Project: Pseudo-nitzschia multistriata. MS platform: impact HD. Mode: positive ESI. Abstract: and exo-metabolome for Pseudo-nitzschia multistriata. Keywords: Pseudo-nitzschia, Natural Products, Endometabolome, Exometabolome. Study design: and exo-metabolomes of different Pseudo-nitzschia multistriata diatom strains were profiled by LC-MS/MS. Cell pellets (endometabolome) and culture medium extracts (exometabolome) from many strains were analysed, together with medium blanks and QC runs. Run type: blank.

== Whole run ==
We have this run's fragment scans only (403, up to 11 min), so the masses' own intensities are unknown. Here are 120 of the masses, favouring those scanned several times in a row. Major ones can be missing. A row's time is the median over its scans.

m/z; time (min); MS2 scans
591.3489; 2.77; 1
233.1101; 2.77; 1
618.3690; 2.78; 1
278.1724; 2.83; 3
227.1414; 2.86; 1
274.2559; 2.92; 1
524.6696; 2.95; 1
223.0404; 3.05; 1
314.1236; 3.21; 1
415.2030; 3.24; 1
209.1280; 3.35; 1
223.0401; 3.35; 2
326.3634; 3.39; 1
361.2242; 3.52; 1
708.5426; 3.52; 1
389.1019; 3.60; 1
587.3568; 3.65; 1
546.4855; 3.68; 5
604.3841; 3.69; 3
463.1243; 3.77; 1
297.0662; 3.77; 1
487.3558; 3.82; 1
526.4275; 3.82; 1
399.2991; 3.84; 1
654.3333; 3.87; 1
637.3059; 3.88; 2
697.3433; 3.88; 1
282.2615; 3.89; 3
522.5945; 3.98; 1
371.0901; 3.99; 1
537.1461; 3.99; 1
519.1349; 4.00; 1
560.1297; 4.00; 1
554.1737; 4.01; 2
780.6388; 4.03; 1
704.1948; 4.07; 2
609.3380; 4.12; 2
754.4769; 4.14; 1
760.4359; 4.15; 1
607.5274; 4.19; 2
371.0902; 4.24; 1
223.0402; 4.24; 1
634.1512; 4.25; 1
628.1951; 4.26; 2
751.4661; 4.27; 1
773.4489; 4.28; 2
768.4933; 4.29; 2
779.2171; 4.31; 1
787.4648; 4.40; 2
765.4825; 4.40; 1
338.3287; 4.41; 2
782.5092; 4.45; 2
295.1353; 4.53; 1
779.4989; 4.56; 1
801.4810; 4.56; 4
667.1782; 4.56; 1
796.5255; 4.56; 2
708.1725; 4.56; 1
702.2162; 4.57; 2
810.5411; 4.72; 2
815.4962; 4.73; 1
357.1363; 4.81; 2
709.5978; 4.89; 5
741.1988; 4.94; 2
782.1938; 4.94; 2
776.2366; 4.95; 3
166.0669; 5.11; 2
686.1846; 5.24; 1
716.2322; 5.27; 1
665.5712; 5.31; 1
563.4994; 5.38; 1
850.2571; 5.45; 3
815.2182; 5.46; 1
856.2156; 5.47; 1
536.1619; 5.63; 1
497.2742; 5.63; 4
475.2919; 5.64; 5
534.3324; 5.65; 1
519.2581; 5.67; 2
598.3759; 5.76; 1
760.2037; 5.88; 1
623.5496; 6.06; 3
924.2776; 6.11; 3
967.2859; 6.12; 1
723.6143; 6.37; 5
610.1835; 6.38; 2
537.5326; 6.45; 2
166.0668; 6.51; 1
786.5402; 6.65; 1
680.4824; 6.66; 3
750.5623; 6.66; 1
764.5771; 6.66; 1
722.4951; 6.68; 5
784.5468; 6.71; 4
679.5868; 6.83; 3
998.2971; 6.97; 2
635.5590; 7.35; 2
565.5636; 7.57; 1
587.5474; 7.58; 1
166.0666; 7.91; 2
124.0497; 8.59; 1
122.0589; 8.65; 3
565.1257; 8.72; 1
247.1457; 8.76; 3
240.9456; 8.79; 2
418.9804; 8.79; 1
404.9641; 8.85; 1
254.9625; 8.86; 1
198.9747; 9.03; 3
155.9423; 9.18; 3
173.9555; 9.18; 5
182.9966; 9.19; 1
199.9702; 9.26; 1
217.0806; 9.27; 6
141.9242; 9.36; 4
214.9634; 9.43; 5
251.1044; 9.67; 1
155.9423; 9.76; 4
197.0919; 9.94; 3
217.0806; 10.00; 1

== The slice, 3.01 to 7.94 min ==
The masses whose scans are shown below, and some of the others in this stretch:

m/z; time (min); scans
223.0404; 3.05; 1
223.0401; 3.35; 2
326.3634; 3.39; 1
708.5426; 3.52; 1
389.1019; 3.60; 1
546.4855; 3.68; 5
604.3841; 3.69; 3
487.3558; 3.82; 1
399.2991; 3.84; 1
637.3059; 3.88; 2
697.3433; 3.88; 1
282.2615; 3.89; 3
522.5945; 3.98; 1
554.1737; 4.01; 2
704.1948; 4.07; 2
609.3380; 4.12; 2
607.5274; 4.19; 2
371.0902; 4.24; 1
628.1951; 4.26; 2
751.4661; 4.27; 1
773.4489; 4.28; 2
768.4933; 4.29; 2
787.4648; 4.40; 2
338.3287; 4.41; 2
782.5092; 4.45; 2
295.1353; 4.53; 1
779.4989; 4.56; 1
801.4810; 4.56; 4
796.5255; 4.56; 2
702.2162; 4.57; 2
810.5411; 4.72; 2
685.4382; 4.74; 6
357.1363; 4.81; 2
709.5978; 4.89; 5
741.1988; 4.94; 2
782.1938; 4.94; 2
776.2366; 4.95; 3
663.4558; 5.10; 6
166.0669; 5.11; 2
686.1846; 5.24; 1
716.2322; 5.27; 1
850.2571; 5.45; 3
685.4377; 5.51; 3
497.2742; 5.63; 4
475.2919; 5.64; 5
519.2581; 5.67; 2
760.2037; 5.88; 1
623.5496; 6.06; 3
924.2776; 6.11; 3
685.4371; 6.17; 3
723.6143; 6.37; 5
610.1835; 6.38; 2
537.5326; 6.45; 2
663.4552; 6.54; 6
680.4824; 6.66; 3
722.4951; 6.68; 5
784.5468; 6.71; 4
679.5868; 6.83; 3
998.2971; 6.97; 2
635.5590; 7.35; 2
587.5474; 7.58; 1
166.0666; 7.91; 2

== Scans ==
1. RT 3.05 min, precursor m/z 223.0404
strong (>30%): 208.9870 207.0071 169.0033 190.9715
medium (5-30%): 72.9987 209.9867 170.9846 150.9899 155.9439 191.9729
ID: Reads as inorganic or metal-containing ion.

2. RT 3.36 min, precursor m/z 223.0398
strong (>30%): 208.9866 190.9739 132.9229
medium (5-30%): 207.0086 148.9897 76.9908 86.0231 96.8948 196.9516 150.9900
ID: Reads as inorganic or metal-containing ion. A better scan would help confirm this.

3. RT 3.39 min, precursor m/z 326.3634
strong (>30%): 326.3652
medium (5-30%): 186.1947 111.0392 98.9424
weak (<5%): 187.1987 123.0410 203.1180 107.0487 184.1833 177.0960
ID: Not annotated.

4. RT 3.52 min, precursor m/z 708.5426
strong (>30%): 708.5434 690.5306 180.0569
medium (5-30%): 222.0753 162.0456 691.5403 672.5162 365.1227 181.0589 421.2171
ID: Tentative composition C41H74NO8+.
Assigned peaks: 180.0569: C13H8O+• | 222.0753: C11H12NO4+ | 690.5306: C41H72NO7+ (loss of H2O) | 691.5403: C41H73NO7+• | 708.5434: precursor

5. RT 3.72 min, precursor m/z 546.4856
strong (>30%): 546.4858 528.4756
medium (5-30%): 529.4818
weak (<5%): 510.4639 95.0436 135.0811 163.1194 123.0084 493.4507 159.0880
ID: Losses from the precursor: 2 H2O to 510.4639.

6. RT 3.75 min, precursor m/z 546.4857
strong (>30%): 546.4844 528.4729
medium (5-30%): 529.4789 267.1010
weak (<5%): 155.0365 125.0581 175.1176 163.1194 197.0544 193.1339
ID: Losses from the precursor: H2O to 528.4729.

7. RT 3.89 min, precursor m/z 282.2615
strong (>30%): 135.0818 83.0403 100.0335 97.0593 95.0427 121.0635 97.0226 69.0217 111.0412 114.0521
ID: Unknown.

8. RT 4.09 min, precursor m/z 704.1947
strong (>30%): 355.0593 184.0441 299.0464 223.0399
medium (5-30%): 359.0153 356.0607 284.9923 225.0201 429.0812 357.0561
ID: C29H33F3N3O14+ fits the precursor's mass; [M+H]+ of C29H32F3N3O14. Structure not assigned.

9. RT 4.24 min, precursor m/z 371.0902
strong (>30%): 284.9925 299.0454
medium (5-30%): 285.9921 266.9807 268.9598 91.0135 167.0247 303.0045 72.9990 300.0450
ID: Reads as iron adduct ion (FeC14H23N2O6+). A better scan would help confirm this.

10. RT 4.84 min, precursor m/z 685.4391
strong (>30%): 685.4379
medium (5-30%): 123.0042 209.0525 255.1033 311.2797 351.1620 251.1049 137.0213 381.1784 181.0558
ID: Tentative composition C42H63NaO4P+. This ion alone may not settle the call.

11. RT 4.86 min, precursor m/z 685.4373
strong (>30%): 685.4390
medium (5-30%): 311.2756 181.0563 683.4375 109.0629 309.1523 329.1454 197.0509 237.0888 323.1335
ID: Composition C42H63NaO4P+; not identified further. This ion alone may not settle the call.

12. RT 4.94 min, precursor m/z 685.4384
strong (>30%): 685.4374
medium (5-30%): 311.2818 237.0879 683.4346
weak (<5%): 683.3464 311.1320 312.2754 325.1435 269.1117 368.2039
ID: Tentative composition C42H63NaO4P+. This ion alone may not settle the call.

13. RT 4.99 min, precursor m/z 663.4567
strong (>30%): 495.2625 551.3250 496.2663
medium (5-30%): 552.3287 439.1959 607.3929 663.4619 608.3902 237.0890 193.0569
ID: Composition C42H64O4P+; not identified further. A better scan would help confirm this.

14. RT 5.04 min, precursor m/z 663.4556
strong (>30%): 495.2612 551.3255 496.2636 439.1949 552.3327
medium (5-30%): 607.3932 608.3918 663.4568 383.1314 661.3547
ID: Composition C42H64O4P+; not identified further. A better scan would help confirm this.

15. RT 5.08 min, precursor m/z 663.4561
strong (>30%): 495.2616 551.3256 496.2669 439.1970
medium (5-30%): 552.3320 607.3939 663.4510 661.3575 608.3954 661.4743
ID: Composition C42H64O4P+; not identified further. A better scan would help confirm this.

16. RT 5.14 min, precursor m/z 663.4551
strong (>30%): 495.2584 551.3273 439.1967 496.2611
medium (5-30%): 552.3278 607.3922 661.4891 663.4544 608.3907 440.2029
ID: Composition C42H64O4P+; not identified further. A better scan would help confirm this. Much of the strong signal is not assigned to this ion.

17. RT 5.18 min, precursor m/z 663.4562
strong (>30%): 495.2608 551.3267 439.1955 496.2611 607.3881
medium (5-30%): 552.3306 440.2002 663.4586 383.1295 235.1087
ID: Composition C42H64O4P+; not identified further. A better scan would help confirm this. Much of the strong signal is not assigned to this ion.

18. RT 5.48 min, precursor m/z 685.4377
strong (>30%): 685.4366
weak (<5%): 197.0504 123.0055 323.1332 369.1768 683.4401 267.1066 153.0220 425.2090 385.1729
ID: Composition C42H63NaO4P+; not identified further. This ion alone may not settle the call.

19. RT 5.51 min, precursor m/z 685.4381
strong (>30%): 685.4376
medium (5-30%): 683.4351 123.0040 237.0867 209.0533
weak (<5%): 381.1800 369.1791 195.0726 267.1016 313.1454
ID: Composition C42H63NaO4P+; not identified further. This ion alone may not settle the call.

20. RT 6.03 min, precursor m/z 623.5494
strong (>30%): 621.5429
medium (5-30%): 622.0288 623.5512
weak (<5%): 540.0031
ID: Reads as inorganic or metal-containing ion.

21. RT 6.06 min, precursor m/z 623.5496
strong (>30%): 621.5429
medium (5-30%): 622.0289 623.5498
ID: Reads as inorganic or metal-containing ion.

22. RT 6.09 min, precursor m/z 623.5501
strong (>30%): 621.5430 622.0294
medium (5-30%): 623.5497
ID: Reads as inorganic or metal-containing ion.

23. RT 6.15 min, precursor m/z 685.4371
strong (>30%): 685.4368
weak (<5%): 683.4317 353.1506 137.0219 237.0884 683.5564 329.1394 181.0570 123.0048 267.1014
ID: Composition C42H63NaO4P+; not identified further. This ion alone may not settle the call.

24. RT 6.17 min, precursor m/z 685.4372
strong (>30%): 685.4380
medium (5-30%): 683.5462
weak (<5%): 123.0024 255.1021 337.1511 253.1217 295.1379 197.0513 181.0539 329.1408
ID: Composition C42H63NaO4P+; not identified further. This ion alone may not settle the call.

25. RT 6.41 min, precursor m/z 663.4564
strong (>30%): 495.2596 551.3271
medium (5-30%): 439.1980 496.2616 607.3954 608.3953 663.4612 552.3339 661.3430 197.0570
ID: Composition C42H64O4P+; not identified further. A better scan would help confirm this. Much of the strong signal is not assigned to this ion.

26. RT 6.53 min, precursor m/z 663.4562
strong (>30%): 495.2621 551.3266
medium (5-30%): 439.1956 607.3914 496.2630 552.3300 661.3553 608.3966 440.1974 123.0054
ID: Composition C42H64O4P+; not identified further. A better scan would help confirm this.

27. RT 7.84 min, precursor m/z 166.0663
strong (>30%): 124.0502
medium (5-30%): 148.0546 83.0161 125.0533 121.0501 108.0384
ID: Losses from the precursor: H2O to 148.0546.

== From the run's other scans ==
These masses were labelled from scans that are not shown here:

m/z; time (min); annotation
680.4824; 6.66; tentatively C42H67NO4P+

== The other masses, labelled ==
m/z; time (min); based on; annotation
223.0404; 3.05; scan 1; probably an inorganic or metal-containing ion
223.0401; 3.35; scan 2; probably an inorganic or metal-containing ion
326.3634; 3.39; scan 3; unknown
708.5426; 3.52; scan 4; tentatively C41H74NO8+
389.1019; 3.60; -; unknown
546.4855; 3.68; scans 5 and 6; unknown
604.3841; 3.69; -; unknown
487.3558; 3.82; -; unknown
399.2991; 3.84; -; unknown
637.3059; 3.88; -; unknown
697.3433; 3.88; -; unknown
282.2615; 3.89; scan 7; unknown
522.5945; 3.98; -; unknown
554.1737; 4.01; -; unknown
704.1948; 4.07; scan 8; probably C29H32F3N3O14 [M+H]+
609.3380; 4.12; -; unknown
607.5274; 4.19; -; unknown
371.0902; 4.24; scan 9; probably an iron adduct ion
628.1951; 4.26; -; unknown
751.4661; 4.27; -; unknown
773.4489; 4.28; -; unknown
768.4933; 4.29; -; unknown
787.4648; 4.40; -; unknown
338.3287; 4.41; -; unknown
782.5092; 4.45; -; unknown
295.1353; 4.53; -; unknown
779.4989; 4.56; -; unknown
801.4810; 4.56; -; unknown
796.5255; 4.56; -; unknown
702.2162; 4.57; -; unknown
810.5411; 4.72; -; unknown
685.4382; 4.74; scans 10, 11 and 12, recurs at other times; tentatively C42H63NaO4P+ (perhaps background, or a peak's tail)
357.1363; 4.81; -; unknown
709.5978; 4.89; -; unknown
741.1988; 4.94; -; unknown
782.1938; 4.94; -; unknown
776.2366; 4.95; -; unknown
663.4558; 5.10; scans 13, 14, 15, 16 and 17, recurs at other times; probably C42H64O4P+ (perhaps background, or a peak's tail)
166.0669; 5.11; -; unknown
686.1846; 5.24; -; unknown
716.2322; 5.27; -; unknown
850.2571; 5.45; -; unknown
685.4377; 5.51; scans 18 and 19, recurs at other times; probably C42H63NaO4P+ (perhaps background, or a peak's tail)
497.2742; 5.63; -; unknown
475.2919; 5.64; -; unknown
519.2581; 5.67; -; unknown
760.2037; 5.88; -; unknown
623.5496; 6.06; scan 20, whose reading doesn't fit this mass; unknown
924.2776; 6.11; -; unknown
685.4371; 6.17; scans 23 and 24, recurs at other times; probably C42H63NaO4P+ (perhaps background, or a peak's tail)
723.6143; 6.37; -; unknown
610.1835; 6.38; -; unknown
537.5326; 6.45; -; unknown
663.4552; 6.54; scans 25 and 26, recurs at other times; probably C42H64O4P+ (the spectrum may be mixed) (perhaps background, or a peak's tail)
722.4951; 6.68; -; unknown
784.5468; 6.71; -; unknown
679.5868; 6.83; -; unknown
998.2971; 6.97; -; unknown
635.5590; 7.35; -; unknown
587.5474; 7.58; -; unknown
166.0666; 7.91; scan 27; unknown